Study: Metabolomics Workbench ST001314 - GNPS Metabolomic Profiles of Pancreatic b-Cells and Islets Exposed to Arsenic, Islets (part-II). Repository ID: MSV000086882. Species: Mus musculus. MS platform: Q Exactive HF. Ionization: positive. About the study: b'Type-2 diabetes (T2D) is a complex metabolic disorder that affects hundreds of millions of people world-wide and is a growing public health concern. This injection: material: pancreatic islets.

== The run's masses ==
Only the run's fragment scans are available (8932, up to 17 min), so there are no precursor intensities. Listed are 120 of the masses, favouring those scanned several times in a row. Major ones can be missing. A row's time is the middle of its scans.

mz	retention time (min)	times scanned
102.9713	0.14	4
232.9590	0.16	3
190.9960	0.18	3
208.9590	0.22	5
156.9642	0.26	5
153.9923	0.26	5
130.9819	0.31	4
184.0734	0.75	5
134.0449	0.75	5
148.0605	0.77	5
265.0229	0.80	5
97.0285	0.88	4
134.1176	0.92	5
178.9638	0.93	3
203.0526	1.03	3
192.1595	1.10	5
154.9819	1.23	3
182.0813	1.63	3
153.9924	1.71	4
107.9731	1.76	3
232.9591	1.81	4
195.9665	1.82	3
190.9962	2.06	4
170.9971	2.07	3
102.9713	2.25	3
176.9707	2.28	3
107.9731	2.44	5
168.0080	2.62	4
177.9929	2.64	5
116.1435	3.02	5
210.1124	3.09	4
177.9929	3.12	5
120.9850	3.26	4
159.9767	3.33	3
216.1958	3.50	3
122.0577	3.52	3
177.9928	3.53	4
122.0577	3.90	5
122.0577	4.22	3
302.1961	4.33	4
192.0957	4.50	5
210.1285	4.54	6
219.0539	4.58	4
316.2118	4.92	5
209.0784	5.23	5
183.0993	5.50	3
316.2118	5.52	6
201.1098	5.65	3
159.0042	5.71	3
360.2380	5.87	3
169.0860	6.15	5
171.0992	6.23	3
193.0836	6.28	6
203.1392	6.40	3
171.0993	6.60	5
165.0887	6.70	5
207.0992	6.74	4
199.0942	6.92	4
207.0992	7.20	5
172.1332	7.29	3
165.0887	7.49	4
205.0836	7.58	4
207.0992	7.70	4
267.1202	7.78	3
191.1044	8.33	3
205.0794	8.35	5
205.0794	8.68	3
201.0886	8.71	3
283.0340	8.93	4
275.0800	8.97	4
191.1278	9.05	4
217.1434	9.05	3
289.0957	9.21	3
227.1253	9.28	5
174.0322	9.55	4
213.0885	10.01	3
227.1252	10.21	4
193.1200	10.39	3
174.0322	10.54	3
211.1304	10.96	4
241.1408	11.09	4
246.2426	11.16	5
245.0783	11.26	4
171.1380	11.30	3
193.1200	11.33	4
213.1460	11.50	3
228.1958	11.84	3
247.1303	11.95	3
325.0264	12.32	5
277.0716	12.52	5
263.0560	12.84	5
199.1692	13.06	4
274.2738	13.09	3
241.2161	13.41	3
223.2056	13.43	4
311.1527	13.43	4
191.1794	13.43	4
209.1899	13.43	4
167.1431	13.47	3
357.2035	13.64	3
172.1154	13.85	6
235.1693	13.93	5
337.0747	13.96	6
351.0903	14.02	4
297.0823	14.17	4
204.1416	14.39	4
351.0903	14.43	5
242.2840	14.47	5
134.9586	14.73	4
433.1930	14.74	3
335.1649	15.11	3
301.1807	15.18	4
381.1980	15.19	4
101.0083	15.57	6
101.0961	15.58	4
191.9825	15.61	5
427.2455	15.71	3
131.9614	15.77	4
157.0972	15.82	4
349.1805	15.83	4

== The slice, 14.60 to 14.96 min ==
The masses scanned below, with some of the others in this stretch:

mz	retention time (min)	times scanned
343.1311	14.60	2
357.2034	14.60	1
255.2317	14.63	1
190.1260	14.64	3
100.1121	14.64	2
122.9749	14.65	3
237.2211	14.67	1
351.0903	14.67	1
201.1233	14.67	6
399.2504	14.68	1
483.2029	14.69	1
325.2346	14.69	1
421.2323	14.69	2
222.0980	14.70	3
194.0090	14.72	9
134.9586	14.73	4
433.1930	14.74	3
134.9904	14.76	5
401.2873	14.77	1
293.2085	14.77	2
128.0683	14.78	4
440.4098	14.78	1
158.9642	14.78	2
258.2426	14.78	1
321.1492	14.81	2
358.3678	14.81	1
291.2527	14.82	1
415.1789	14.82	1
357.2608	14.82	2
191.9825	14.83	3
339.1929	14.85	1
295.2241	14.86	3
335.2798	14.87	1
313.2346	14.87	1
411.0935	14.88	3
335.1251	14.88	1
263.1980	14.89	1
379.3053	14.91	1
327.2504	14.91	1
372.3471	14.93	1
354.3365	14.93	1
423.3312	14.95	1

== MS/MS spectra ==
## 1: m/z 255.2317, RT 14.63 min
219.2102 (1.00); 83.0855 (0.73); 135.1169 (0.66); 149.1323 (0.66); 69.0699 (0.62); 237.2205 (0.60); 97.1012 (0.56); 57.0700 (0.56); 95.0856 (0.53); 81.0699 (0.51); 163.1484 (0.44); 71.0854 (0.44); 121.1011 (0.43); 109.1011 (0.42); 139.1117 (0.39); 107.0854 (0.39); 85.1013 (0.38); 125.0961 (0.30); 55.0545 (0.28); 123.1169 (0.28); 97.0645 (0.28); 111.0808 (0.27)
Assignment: Composition C16H31O2+; not identified further. Estimated probability 1.00.
Assigned peaks:
237.2205 = C16H29O+ (H2O lost)
219.2102 = C16H27+ (2 H2O lost)
139.1117 = C9H15O+ (C7H16O lost)
135.1169 = C10H15+
125.0961 = C8H13O+ (C8H18O lost)
123.1169 = C9H15+ (C7H16O2 lost)
121.1011 = C9H13+
111.0808 = C7H11O+ (C9H20O lost)
109.1011 = C8H13+ (C8H18O2 lost)
107.0854 = C8H11+
97.1012 = C7H13+ (C9H18O2 lost)
97.0645 = C6H9O+ (C10H22O lost)
95.0856 = C7H11+ (C9H20O2 lost)
85.1013 = C6H13+ (C10H18O2 lost)
83.0855 = C6H11+ (C10H20O2 lost)
81.0699 = C6H9+ (C10H22O2 lost)
71.0854 = C5H11+ (C11H20O2 lost)
69.0699 = C5H9+ (C11H22O2 lost)
57.0700 = C4H9+ (C12H22O2 lost)
55.0545 = C4H7+

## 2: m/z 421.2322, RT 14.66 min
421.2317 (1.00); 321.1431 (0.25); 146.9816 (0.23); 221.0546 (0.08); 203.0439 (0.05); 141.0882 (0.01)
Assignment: Ion C18H39NaO7P+, likely [M+Na]+ of C18H39O7P; structure open. Estimated probability 1.00.
Ranked candidates for C18H39O7P [M+Na]+:
Tri(butoxyethyl)phosphate, CCCCOCCOP(=O)(OCCOCCCC)OCCOCCCC: 0.17
other: 0.83
Assigned peaks:
421.2317 = precursor
321.1431 = C12H27NaO6P+ (C6H12O lost)
221.0546 = C6H15NaO5P+
203.0439 = C6H13NaO4P+
146.9816 = C2H5NaO4P+
141.0882 = C6H14NaO2+

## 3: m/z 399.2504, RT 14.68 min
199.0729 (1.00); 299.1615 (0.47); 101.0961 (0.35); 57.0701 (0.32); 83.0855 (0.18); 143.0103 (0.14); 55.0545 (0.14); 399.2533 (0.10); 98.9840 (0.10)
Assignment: Comes out with scan 2, and the two masses fit one molecule, C18H39O7P, as [M+Na]+ there and [M+H]+ here. [M+H]+ of C18H39O7P: Tri(butoxyethyl)phosphate, CCCCOCCOP(=O)(OCCOCCCC)OCCOCCCC. Estimated probability 0.97.
Ranked candidates for C18H39O7P [M+H]+:
Tri(butoxyethyl)phosphate, CCCCOCCOP(=O)(OCCOCCCC)OCCOCCCC: 0.97
other: 0.03
Assigned peaks:
399.2533 = precursor
299.1615 = C12H28O6P+ from *OP(=O)(OCCOCCCC)OCCOCCCC
199.0729 = C6H16O5P+
143.0103 = C2H8O5P+
101.0961 = C6H13O+ from *CCOCCCC
98.9840 = H4O4P+
83.0855 = C6H11+
57.0701 = C4H9+ from *CCCC
55.0545 = C4H7+

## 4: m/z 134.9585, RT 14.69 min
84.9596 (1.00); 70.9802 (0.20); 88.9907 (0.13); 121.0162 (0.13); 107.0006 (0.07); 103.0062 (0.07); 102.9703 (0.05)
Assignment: Reads as inorganic or metal-containing ion. Estimated probability 0.80.

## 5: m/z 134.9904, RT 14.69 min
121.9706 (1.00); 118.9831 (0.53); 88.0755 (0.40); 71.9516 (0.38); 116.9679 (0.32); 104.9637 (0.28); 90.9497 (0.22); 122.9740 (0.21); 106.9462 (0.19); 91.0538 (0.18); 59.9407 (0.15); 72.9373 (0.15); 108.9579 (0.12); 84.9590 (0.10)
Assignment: Reads as inorganic or metal-containing ion. Estimated probability 0.80.

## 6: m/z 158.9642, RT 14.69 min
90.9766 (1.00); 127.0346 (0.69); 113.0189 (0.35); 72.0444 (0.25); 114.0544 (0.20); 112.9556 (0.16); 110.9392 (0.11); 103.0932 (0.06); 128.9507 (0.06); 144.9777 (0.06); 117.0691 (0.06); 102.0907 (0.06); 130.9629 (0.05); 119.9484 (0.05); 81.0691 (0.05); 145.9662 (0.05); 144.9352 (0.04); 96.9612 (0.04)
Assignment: No confident formula. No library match.

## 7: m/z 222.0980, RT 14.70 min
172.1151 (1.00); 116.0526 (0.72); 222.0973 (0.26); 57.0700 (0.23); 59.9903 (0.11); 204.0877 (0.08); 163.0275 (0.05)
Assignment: [M+H]+ of C9H19NOS2; best candidate, uncertain: hydroxy N,N-dibutylcarbamodithioate, CCCCN(CCCC)C(=S)SO. Estimated probability 0.59.
Ranked candidates for C9H19NOS2 [M+H]+:
hydroxy N,N-dibutylcarbamodithioate, CCCCN(CCCC)C(=S)SO: 0.59
other: 0.41
Assigned peaks:
222.0973 = precursor
204.0877 = C9H18NS2+ (H2O lost)
172.1151 = C9H18NS+ (H2OS lost)
116.0526 = C5H10NS+ (C4H10OS lost)
59.9903 = CH2NS+ (C8H18OS lost)
57.0700 = C4H9+ (C5H11NOS2 lost)

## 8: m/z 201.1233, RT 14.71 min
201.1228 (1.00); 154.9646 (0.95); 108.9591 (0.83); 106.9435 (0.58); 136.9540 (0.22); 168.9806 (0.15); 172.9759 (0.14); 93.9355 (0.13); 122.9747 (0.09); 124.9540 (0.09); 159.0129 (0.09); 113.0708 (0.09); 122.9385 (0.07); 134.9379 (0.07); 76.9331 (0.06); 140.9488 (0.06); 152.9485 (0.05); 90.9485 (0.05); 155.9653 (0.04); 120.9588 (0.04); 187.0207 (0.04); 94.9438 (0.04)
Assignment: Reads as inorganic or metal-containing ion. Estimated probability 0.80.

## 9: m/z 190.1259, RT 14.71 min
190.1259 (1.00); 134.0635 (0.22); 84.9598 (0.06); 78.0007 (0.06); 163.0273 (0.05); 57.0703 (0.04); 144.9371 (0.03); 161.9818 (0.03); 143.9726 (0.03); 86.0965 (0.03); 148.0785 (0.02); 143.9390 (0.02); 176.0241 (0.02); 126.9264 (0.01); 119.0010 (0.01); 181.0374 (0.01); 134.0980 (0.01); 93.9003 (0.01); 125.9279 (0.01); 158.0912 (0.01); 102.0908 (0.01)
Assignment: Ion formula probably C9H20NOS+. Estimated probability 0.82.
Assigned peaks:
190.1259 = precursor
148.0785 = C6H14NOS+ (C3H6 lost)
134.0635 = C5H12NOS+ (C4H8 lost)
102.0908 = C5H12NO+ (C4H8S lost)
86.0965 = C5H12N+ (C4H8OS lost)
78.0007 = CH4NOS+ (C8H16 lost)
57.0703 = C4H9+ (C5H11NOS lost)

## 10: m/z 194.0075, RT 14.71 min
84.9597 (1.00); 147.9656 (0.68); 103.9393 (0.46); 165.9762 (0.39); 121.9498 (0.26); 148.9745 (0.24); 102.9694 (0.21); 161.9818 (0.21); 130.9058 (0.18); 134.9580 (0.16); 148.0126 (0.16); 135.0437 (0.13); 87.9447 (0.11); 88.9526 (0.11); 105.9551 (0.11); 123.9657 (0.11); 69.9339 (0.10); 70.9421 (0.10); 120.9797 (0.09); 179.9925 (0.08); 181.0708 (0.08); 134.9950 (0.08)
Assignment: Reads as inorganic or metal-containing ion. Estimated probability 0.80.

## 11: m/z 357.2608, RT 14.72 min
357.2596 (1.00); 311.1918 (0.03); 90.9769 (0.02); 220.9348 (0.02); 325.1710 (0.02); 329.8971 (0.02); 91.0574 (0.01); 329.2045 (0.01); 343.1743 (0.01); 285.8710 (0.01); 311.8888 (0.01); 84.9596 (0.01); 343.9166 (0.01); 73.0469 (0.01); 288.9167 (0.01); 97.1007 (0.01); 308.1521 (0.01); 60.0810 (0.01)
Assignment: Composition C18H38NaO5+; not identified further. This ion alone may not settle the call.

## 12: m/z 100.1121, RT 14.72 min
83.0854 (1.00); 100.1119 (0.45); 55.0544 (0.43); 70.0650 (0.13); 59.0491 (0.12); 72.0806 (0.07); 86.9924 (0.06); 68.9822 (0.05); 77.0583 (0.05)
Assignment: [M+H]+ of C6H13N; best candidate, uncertain: Cyclohexylamine, NC1CCCCC1. Estimated probability 0.60.
Ranked candidates for C6H13N [M+H]+:
Cyclohexylamine, NC1CCCCC1: 0.60
other: 0.40
Assigned peaks:
100.1119 = precursor
83.0854 = C6H11+ (NH3 lost)
72.0806 = C4H10N+ (C2H4 lost)
70.0650 = C4H8N+ (C2H6 lost)
55.0544 = C4H7+ (C2H7N lost)

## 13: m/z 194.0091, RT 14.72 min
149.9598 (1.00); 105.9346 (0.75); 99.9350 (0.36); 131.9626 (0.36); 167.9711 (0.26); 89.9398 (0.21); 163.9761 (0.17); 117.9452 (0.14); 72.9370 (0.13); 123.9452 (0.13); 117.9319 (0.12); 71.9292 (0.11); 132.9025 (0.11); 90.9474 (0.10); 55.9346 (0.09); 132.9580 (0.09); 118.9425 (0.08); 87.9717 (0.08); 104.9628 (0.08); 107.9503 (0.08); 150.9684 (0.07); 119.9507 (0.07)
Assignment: Reads as inorganic or metal-containing ion. Estimated probability 0.80.

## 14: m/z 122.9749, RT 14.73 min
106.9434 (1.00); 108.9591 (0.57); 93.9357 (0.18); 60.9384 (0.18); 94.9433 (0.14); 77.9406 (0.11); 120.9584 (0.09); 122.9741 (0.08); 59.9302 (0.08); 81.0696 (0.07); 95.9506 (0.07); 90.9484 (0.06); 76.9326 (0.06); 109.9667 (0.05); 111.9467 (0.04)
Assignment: Reads as inorganic or metal-containing ion. Estimated probability 0.80.

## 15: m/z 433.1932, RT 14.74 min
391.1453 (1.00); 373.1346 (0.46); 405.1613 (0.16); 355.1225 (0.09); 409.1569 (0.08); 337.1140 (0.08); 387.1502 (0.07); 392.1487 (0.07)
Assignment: Losses from the precursor: C2H4 to 405.1613, C3H6 to 391.1453. No confident formula. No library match.

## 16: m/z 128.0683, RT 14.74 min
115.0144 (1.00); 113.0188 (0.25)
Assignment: Composition C4H11NNaO2+; not identified further. This ion alone may not settle the call. Some main peaks are unassigned, so the spectrum may be mixed.

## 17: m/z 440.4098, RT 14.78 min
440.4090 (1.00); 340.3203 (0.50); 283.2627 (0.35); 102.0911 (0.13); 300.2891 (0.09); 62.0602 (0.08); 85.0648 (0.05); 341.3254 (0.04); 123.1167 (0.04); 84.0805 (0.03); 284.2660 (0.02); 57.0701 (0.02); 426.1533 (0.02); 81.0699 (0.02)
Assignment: Ion C27H54NO3+, likely [M+H]+ of C27H53NO3; structure open. Estimated probability 0.98.
Ranked candidates for C27H53NO3 [M+H]+:
CCCCCCCCCCCCCCCC(=O)OCCN1C(C)(C)CC(O)CC1(C)C (in silico): 0.20
other: 0.80
Assigned peaks:
440.4090 = precursor
340.3203 = C21H42NO2+ (C6H12O lost)
300.2891 = C18H38NO2+ (C9H16O lost)
283.2627 = C18H35O2+ (C9H19NO lost)
123.1167 = C9H15+
102.0911 = C5H12NO+
85.0648 = C5H9O+
84.0805 = C5H10N+
81.0699 = C6H9+
62.0602 = C2H8NO+
57.0701 = C4H9+

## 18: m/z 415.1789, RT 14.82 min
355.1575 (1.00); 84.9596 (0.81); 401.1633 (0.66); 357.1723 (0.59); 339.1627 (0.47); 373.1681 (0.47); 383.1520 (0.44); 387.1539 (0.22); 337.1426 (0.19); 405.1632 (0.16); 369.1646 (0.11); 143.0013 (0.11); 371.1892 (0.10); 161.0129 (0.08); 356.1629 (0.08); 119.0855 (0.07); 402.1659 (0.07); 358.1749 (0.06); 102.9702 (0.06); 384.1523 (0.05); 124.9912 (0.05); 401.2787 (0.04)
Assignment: Losses from the precursor: CH4O to 383.1520, C2H2O to 373.1681, CO2 to 371.1892, C2H4O2 to 355.1575. No confident formula. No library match.

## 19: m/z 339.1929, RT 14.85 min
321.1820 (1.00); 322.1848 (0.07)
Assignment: Losses from the precursor: H2O to 321.1820. No confident formula. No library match.

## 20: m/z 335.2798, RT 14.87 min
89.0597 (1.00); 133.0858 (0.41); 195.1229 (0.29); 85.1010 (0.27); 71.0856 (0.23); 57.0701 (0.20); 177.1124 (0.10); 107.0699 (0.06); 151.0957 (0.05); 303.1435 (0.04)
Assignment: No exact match. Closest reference: 3,6,9,12-Tetraoxatetracosan-1-ol, CCCCCCCCCCCCOCCOCCOCCOCCO ([M+H]+ 363.3105), shifted by -28.0313 (-C2H4). (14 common, 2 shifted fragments) Likely C18H38O5, observed as [M+H]+. Most simply C2H4 fewer (chain two carbons shorter), position undetermined. Treat the relationship as a lead only.
Assigned peaks:
195.1229 = C8H19O5+ (C10H20 lost)
151.0957 = C6H15O4+ (C12H24O lost)
107.0699 = C4H11O3+
85.1010 = C6H13+
71.0856 = C5H11+
57.0701 = C4H9+

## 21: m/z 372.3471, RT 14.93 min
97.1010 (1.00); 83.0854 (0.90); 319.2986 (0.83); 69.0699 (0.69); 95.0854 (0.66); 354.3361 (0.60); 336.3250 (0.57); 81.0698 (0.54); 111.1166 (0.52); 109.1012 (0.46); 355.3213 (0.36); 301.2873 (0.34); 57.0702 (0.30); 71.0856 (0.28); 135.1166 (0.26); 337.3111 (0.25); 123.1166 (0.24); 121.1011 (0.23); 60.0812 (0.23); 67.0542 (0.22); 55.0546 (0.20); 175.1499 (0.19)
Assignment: Composition C22H46NO3+; not identified further. Estimated probability 0.99.
Assigned peaks:
355.3213 = C22H43O3+ (NH3 lost)
354.3361 = C22H44NO2+ (H2O lost)
336.3250 = C22H42NO+ (2 H2O lost)
319.2986 = C22H39O+ (2 H2O + NH3 lost)
135.1166 = C10H15+
123.1166 = C9H15+
121.1011 = C9H13+
111.1166 = C8H15+
109.1012 = C8H13+
97.1010 = C7H13+
95.0854 = C7H11+
83.0854 = C6H11+
81.0698 = C6H9+
71.0856 = C5H11+
69.0699 = C5H9+
67.0542 = C5H7+
57.0702 = C4H9+
55.0546 = C4H7+

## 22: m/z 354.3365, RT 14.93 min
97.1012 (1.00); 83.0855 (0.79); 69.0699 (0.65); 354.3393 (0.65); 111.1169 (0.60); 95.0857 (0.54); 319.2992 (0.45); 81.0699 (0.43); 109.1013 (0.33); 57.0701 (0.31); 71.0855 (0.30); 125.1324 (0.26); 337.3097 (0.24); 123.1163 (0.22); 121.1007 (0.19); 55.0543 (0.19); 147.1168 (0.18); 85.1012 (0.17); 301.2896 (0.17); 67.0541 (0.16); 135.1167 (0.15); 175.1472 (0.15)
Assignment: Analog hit: FA 22:1 amide | [M+H]+ | delta +15.9949 | +O. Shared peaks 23, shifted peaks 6. Likely C22H43NO2, observed as [M+H]+. Likely change: an extra oxygen (hydroxylated or oxidized form). The link is tentative.
Assigned peaks:
354.3393 = precursor
337.3097 = C22H41O2+ (NH3 lost)
319.2992 = C22H39O+ (H2O + NH3 lost)
135.1167 = C10H15+
125.1324 = C9H17+
123.1163 = C9H15+
121.1007 = C9H13+
111.1169 = C8H15+
109.1013 = C8H13+
97.1012 = C7H13+
95.0857 = C7H11+
85.1012 = C6H13+
83.0855 = C6H11+
81.0699 = C6H9+
71.0855 = C5H11+
69.0699 = C5H9+
67.0541 = C5H7+
57.0701 = C4H9+
55.0543 = C4H7+

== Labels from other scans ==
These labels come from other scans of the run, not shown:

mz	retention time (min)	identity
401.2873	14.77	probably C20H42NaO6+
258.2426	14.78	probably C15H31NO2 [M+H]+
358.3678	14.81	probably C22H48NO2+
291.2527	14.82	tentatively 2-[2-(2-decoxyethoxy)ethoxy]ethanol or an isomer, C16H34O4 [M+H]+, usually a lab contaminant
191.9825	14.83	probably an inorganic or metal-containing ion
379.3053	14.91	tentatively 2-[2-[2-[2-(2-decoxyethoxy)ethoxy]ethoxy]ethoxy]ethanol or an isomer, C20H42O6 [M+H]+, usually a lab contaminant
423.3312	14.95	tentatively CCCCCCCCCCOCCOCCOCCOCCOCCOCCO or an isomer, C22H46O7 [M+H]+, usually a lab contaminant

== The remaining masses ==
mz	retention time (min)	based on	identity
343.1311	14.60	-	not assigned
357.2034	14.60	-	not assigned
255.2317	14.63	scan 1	C16H31O2+
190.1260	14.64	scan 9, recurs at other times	tentatively C9H20NOS+ (perhaps background, or a peak's tail)
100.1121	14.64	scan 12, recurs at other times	tentatively Cyclohexylamine, C6H13N [M+H]+, usually a lab contaminant (perhaps background, or a peak's tail)
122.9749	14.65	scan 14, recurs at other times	probably an inorganic or metal-containing ion (perhaps background, or a peak's tail)
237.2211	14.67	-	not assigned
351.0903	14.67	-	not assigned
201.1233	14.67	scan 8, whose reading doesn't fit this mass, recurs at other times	not assigned (perhaps background, or a peak's tail)
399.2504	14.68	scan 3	Tri(butoxyethyl)phosphate, C18H39O7P [M+H]+, usually a lab contaminant
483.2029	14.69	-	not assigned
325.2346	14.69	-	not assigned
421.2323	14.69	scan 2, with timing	probably [M+Na]+ of the molecule that gives 399.2504 (Tri(butoxyethyl)phosphate), usually a lab contaminant
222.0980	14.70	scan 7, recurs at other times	tentatively hydroxy N,N-dibutylcarbamodithioate, C9H19NOS2 [M+H]+, usually a lab contaminant (perhaps background, or a peak's tail)
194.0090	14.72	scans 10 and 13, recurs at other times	probably an inorganic or metal-containing ion (perhaps background, or a peak's tail)
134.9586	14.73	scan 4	probably an inorganic or metal-containing ion
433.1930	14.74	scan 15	not assigned
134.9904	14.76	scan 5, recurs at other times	probably an inorganic or metal-containing ion (perhaps background, or a peak's tail)
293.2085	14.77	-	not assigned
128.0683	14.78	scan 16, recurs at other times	probably C4H11NNaO2+ (the spectrum may be mixed) (perhaps background, or a peak's tail)
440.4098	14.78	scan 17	probably C27H53NO3 [M+H]+
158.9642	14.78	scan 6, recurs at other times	not assigned (perhaps background, or a peak's tail)
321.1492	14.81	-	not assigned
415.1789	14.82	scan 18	not assigned
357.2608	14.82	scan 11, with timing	probably [M+Na]+ of the molecule that gives 335.2798 (C18H38O5), in a PEG-type series, so probably a contaminant
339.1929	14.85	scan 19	not assigned
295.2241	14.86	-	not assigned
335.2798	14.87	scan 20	probably C18H38O5 [M+H]+, in a PEG-type series, so probably a contaminant
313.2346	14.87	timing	probably [M+Na]+ of the molecule that gives 291.2527 (tentatively 2-[2-(2-decoxyethoxy)ethoxy]ethanol or an isomer), usually a lab contaminant
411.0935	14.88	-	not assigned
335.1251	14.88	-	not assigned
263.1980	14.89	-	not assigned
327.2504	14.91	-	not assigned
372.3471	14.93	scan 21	C22H46NO3+
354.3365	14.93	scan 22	probably C22H43NO2 [M+H]+

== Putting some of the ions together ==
- At 14.68 min, 2 masses probably come from one molecule, Tri(butoxyethyl)phosphate (C18H39O7P), usually a lab contaminant: 399.2504 [M+H]+ and 421.2323 [M+Na]+.
- At 14.82 min, 2 masses probably come from one molecule, tentatively 2-[2-(2-decoxyethoxy)ethoxy]ethanol or an isomer (C16H34O4), usually a lab contaminant: 291.2527 [M+H]+ and 313.2346 [M+Na]+.
- At 14.87 min, 2 masses probably come from one molecule, C18H38O5, in a PEG-type series, so probably a contaminant: 335.2798 [M+H]+ and 357.2608 [M+Na]+.